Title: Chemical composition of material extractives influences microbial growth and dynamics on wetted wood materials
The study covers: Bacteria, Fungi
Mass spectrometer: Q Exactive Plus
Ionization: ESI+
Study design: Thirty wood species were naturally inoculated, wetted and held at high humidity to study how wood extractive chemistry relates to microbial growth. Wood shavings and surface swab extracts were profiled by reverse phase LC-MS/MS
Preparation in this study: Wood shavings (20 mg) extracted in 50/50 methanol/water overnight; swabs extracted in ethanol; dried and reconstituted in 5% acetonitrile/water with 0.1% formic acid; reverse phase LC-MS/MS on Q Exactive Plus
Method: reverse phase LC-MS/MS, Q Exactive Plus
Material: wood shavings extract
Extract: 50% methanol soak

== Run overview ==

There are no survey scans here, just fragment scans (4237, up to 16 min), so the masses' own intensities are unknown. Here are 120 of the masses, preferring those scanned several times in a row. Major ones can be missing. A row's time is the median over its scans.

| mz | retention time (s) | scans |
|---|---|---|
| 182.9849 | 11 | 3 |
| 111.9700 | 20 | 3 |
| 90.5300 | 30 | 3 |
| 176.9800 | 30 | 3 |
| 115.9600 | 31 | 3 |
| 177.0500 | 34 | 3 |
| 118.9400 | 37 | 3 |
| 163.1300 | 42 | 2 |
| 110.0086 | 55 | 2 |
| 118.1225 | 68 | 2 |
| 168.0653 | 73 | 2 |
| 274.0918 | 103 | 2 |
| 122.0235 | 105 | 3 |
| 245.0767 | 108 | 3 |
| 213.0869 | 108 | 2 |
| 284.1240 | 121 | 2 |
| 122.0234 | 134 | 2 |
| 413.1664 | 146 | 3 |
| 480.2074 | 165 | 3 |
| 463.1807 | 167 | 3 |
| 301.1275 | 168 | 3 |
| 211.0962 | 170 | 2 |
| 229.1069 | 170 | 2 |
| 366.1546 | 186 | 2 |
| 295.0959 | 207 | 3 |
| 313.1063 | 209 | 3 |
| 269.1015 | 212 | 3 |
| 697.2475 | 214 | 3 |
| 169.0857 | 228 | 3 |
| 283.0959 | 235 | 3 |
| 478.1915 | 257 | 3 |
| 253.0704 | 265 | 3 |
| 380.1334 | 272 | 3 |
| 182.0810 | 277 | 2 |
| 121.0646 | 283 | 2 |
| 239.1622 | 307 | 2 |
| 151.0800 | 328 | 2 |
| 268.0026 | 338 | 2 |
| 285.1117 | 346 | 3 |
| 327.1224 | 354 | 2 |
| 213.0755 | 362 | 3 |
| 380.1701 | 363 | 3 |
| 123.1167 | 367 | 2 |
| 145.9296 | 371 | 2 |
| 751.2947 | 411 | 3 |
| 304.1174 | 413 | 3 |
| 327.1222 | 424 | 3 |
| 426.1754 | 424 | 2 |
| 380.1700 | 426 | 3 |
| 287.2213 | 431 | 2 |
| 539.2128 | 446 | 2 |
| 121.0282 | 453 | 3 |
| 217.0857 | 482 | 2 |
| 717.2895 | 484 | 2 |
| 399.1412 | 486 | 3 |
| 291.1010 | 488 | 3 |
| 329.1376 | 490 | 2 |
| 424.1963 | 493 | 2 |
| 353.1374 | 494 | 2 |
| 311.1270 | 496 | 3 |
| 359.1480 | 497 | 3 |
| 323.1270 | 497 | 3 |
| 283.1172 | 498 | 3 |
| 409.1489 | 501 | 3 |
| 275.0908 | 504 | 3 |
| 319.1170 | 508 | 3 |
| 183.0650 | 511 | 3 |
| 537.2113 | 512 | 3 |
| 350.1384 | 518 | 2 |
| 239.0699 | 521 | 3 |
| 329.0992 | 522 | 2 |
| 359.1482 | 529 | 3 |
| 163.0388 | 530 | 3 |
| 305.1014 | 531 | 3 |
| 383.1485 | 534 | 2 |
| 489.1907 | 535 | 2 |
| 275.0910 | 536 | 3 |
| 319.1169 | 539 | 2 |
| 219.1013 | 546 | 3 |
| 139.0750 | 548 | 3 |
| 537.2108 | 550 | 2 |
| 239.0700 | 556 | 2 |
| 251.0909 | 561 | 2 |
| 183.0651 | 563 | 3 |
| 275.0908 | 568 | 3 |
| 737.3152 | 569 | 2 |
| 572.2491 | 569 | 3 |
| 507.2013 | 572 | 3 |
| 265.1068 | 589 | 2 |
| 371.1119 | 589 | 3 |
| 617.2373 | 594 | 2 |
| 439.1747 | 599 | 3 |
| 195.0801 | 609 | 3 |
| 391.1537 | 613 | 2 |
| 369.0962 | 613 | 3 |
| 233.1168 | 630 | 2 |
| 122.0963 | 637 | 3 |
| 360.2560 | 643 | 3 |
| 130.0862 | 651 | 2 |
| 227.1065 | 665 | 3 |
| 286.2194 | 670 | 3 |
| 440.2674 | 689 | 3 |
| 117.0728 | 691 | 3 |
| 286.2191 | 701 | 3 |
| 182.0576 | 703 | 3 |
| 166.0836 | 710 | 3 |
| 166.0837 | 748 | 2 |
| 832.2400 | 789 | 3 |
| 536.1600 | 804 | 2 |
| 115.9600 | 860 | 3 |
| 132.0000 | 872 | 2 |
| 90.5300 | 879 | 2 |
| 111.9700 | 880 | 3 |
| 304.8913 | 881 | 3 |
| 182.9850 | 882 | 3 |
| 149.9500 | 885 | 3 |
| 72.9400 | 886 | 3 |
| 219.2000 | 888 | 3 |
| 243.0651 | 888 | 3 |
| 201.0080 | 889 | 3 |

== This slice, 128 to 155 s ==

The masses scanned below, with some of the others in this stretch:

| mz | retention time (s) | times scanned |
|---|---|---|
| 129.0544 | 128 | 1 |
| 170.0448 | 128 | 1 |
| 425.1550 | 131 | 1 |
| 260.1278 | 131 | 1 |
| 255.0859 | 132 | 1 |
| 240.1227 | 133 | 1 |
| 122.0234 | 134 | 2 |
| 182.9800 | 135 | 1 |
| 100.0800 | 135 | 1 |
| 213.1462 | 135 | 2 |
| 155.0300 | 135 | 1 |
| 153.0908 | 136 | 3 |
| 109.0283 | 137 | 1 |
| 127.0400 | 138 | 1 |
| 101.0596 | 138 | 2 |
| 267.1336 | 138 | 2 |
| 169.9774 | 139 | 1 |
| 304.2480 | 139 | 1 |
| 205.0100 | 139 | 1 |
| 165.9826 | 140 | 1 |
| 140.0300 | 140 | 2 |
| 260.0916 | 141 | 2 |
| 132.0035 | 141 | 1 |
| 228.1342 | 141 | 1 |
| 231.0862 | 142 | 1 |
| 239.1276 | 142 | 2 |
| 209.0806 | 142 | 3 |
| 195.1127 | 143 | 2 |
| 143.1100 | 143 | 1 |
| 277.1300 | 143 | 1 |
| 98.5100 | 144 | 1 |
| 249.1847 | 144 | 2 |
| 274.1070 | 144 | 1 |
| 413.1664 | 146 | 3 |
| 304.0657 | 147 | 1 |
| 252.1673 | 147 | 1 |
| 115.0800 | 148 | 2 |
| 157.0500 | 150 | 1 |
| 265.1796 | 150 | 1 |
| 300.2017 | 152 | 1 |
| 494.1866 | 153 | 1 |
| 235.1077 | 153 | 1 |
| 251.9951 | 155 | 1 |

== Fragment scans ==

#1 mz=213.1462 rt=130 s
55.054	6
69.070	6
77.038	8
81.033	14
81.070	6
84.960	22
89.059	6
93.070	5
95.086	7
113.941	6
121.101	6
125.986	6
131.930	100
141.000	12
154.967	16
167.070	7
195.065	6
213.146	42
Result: Ion formula probably C10H22NaO3+. This ion alone may not settle the call. Some main peaks are unassigned, so the spectrum may be mixed.

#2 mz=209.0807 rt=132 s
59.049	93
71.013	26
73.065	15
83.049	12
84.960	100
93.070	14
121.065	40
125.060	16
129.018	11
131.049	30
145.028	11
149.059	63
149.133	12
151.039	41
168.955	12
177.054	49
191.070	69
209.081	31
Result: Composition C11H13O4+; not identified further. Confidence 1.00.
Possible structures for C11H12O4 [M+H]+ (probability): Sinapaldehyde, COc1cc(C=CC=O)cc(OC)c1O, p=19% | Methyl ferulate, COC(=O)C=Cc1ccc(O)c(OC)c1, p=6% | something else, p=75%
Peak formulas, by exact mass: 209.081 = C11H13O4+ (precursor) | 191.070 = C11H11O3+ (loss of H2O) | 177.054 = C10H9O3+ (loss of CH4O) | 151.039 = C8H7O3+ (loss of C3H6O) | 149.059 = C9H9O2+ (loss of C2H4O2) | 145.028 = C9H5O2+ | 131.049 = C9H7O+ (loss of C2H6O3) | 129.018 = C5H5O4+ (loss of C6H8) | 125.060 = C7H9O2+ (loss of C4H4O2) | 121.065 = C8H9O+ (loss of C3H4O3) | 93.070 = C7H9+ | 83.049 = C5H7O+ | 73.065 = C4H9O+ | 71.013 = C3H3O2+ | 59.049 = C3H7O+

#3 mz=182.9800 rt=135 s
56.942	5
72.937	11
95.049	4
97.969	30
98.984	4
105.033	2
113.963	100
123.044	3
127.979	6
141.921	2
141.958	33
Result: Reads as inorganic or metal-containing ion. Confidence 0.80.

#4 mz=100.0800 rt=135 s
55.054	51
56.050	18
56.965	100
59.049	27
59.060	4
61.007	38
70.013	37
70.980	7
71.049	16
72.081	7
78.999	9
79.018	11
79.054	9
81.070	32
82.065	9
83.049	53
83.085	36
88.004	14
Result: Unassigned.

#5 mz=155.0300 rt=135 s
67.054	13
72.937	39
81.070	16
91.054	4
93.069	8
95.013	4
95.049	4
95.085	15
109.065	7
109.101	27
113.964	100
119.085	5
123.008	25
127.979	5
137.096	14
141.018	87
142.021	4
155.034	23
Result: Unassigned.

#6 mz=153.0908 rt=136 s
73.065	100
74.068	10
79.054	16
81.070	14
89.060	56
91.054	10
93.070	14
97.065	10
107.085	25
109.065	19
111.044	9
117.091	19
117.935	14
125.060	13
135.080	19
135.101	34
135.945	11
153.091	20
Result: Ion C9H13O2+, likely [M+H]+ of C9H12O2; structure open. Confidence 0.75.
Peak formulas, by exact mass: 153.091 = C9H13O2+ (precursor) | 135.080 = C9H11O+ (loss of H2O) | 125.060 = C7H9O2+ (loss of C2H4) | 111.044 = C6H7O2+ (loss of C3H6) | 109.065 = C7H9O+ (loss of C2H4O) | 107.085 = C8H11+ (loss of CH2O2) | 97.065 = C6H9O+ (loss of C3H4O) | 93.070 = C7H9+ (loss of C2H4O2) | 91.054 = C7H7+ (loss of C2H6O2) | 81.070 = C6H9+ (loss of C3H4O2) | 79.054 = C6H7+ (loss of C3H6O2) | 73.065 = C4H9O+ (loss of C5H4O)

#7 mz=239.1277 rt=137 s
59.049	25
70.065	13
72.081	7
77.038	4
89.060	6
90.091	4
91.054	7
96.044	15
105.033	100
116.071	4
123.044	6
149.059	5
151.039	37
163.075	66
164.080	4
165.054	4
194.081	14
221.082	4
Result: Small ions: 91.054 C7H7+, 89.060 C4H9O2+, 72.081 C4H10N+, 70.065 C4H8N+, 59.049 C3H7O+.

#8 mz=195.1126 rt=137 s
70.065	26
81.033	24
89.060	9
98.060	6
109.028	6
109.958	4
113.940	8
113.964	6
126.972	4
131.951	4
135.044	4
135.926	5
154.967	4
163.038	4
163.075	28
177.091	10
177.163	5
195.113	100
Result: Ion C10H15N2O2+, likely [M+H]+ of C10H14N2O2; structure open.

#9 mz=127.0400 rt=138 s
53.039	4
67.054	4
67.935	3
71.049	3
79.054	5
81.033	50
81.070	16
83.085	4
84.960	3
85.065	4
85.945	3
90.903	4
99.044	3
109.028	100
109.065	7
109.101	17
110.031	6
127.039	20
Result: Composition C6H7O3+; not identified further. Confidence 0.92.
Peak formulas, by exact mass: 127.039 = C6H7O3+ (precursor) | 109.028 = C6H5O2+ (loss of H2O) | 81.033 = C5H5O+ (loss of CH2O2) | 53.039 = C4H5+ (loss of C2H2O3)

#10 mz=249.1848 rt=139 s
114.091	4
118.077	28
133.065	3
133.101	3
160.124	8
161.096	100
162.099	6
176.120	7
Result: Composition C16H25O2+; not identified further. Possibly formed in the source. Confidence 0.98.
Peak formulas, by exact mass: 161.096 = C11H13O+ (loss of C5H12O)

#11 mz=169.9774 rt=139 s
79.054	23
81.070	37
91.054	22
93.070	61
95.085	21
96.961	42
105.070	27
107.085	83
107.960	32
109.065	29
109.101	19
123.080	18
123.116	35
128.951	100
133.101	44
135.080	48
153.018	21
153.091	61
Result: Probably not a sample metabolite as such: iron adduct ion, FeC4H6N2O2+. A better scan would help confirm this. Confidence 0.95.

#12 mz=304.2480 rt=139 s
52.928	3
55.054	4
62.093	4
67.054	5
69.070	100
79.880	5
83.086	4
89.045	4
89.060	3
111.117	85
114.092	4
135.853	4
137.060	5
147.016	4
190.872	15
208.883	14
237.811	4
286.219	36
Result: [M+NH4]+ of C16H30O4, probably 2,2,4-Trimethyl-1,3-pentadienol diisobutyrate, CC(C)C(=O)OCC(C)(C)C(OC(=O)C(C)C)C(C)C. Confidence 0.84. Class: Carboxylic acids and derivatives.
Possible structures for C16H30O4 [M+NH4]+ (probability): 2,2,4-Trimethyl-1,3-pentadienol diisobutyrate, CC(C)C(=O)OCC(C)(C)C(OC(=O)C(C)C)C(C)C, p=84% | something else, p=16%
Peak formulas, by exact mass: 137.060 = C8H9O2+ | 111.117 = C8H15+ | 69.070 = C5H9+ | 67.054 = C5H7+

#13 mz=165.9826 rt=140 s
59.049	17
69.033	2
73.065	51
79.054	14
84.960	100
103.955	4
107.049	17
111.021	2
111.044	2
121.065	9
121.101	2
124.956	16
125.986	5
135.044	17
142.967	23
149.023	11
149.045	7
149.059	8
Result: Not annotated.

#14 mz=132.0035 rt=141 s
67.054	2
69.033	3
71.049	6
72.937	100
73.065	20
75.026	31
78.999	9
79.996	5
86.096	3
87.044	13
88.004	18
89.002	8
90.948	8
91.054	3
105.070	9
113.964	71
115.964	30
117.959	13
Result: Not annotated.

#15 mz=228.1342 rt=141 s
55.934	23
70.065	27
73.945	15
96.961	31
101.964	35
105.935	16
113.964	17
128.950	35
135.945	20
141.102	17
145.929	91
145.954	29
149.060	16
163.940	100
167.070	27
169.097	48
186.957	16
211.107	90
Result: Ion formula probably C13H19NNaO+. This ion alone may not settle the call. Some main peaks are unassigned, so the spectrum may be mixed.

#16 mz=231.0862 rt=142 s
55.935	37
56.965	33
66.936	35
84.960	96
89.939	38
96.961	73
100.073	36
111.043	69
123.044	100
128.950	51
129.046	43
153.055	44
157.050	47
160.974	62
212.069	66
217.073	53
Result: Ion formula probably C10H15O6+. A better scan would help confirm this. Some main peaks are unassigned, so the spectrum may be mixed.

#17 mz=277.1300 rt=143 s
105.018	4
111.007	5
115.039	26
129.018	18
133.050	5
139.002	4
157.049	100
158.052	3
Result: Level 2: Triethyl citrate | C12H20O7 | [M+H]+ | CCOC(=O)CC(O)(CC(=O)OCC)C(=O)OCC.
Peak formulas, by exact mass: 157.049 = C7H9O4+ | 133.050 = C5H9O4+ | 129.018 = C5H5O4+ | 115.039 = C5H7O3+ | 111.007 = C5H3O3+ | 105.018 = C3H5O4+

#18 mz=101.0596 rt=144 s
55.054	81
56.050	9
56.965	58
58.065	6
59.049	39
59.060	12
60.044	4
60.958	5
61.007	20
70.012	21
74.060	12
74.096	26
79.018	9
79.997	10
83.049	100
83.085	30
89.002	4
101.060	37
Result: Composition C5H9O2+; not identified further. Possibly formed in the source. Confidence 1.00.
Peak formulas, by exact mass: 101.060 = C5H9O2+ (precursor) | 83.049 = C5H7O+ (loss of H2O) | 59.049 = C3H7O+ (loss of C2H2O) | 55.054 = C4H7+ (loss of CH2O2)

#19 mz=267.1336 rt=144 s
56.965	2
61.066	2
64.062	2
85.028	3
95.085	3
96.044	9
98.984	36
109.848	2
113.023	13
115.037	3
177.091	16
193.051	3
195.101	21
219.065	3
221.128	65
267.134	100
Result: Losses from the precursor: CH2O2 to 221.128. Small ions: 113.023 C5H5O3+, 85.028 C4H5O2+.

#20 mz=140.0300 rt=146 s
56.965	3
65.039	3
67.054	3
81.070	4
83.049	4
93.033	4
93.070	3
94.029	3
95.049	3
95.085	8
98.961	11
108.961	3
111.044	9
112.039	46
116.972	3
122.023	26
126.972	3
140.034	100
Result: Small ions: 67.054 C5H7+, 65.039 C5H5+.

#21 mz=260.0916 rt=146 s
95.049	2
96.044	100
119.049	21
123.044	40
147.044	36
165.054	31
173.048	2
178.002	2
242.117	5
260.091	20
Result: Ion C14H14NO4+, likely [M]+ of C14H14NO4; structure open. Confidence 0.90.
Possible structures for C14H14NO4 [M]+ (probability): O=C(O)C(Cc1ccc(O)cc1)[n+]1cccc(O)c1 (in silico), p=21% | something else, p=79%
Peak formulas, by exact mass: 260.091 = C14H14NO4+ (precursor) | 165.054 = C9H9O3+ (loss of C5H5NO) | 147.044 = C9H7O2+ | 123.044 = C7H7O2+ | 119.049 = C8H7O+ | 96.044 = C5H6NO+

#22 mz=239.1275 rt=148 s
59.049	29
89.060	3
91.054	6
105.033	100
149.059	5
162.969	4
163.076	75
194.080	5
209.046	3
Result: Ion C13H19O4+, likely [M+H]+ of C13H18O4; structure open. Confidence 0.98.
Possible structures for C13H18O4 [M+H]+ (probability): 2-[2-(2-methoxyethoxy)ethoxy]-1-phenylethanone, COCCOCCOCC(=O)c1ccccc1, p=14% | 1-(2-hydroxypropoxy)propan-2-yl benzoate, CC(O)COCC(C)OC(=O)c1ccccc1, p=9% | something else, p=77%
Peak formulas, by exact mass: 163.076 = C10H11O2+ (loss of C3H8O2) | 149.059 = C9H9O2+ (loss of C4H10O2) | 105.033 = C7H5O+ | 91.054 = C7H7+ | 59.049 = C3H7O+

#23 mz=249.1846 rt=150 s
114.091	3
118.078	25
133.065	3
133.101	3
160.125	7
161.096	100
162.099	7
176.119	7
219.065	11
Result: Composition C16H25O2+; not identified further. Possibly formed in the source. Confidence 0.98.
Peak formulas, by exact mass: 161.096 = C11H13O+ (loss of C5H12O)

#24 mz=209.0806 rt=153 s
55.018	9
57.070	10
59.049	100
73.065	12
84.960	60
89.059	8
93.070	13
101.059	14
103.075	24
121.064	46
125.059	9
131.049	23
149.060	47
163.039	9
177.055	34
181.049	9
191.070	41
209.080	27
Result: Composition C11H13O4+; not identified further. Confidence 1.00.
Possible structures for C11H12O4 [M+H]+ (probability): Sinapaldehyde, COc1cc(C=CC=O)cc(OC)c1O, p=19% | Methyl ferulate, COC(=O)C=Cc1ccc(O)c(OC)c1, p=6% | something else, p=75%
Peak formulas, by exact mass: 209.080 = C11H13O4+ (precursor) | 191.070 = C11H11O3+ (loss of H2O) | 181.049 = C9H9O4+ (loss of C2H4) | 177.055 = C10H9O3+ (loss of CH4O) | 163.039 = C9H7O3+ (loss of C2H6O) | 149.060 = C9H9O2+ (loss of C2H4O2) | 131.049 = C9H7O+ (loss of C2H6O3) | 125.059 = C7H9O2+ (loss of C4H4O2) | 121.064 = C8H9O+ (loss of C3H4O3) | 101.059 = C5H9O2+ | 93.070 = C7H9+ | 89.059 = C4H9O2+ | 73.065 = C4H9O+ | 59.049 = C3H7O+ | 57.070 = C4H9+ | 55.018 = C3H3O+

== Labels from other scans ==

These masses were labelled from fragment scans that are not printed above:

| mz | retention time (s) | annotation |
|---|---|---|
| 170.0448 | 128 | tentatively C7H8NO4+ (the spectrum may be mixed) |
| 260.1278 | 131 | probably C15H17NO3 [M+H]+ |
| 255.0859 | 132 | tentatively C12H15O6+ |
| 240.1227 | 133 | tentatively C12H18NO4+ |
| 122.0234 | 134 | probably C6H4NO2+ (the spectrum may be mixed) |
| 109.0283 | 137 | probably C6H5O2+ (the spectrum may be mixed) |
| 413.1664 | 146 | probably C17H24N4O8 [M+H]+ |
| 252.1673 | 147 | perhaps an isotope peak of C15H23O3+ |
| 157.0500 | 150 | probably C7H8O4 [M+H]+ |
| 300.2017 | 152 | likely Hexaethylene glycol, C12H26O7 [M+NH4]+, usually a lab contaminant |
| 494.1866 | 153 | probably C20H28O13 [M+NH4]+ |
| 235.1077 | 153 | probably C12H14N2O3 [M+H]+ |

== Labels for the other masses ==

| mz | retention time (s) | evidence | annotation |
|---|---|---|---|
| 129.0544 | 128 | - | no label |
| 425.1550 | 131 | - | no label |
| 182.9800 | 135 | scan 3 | probably an inorganic or metal-containing ion |
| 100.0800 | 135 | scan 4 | no label |
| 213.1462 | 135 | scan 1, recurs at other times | tentatively C10H22NaO3+ (the spectrum may be mixed) (perhaps background, or a peak's tail) |
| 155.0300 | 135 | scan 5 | no label |
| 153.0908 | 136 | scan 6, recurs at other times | probably C9H12O2 [M+H]+ (perhaps background, or a peak's tail) |
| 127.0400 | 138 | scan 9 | C6H7O3+ |
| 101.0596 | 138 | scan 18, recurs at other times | C5H9O2+ (perhaps background, or a peak's tail) |
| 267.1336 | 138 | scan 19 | no label |
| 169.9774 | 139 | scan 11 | probably an iron adduct ion |
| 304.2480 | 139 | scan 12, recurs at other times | likely 2,2,4-Trimethyl-1,3-pentadienol diisobutyrate, C16H30O4 [M+NH4]+, usually a lab contaminant (perhaps background, or a peak's tail) |
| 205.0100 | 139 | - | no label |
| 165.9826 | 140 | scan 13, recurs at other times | no label (perhaps background, or a peak's tail) |
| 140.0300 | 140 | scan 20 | no label |
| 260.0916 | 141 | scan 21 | probably C14H14NO4 [M]+ |
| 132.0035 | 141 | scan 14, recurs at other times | no label (perhaps background, or a peak's tail) |
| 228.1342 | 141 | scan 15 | tentatively C13H19NNaO+ (the spectrum may be mixed) |
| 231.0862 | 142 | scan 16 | tentatively C10H15O6+ (the spectrum may be mixed) |
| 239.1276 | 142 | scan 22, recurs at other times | probably C13H18O4 [M+H]+ (perhaps background, or a peak's tail) |
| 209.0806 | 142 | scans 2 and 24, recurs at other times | C11H13O4+ (perhaps background, or a peak's tail) |
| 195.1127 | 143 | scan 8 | probably C10H14N2O2 [M+H]+ |
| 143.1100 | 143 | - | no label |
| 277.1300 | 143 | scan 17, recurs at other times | putatively Triethyl citrate, C12H20O7 [M+H]+, usually a lab contaminant (perhaps background, or a peak's tail) |
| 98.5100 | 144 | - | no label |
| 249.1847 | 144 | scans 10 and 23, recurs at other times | C16H25O2+ (perhaps background, or a peak's tail) |
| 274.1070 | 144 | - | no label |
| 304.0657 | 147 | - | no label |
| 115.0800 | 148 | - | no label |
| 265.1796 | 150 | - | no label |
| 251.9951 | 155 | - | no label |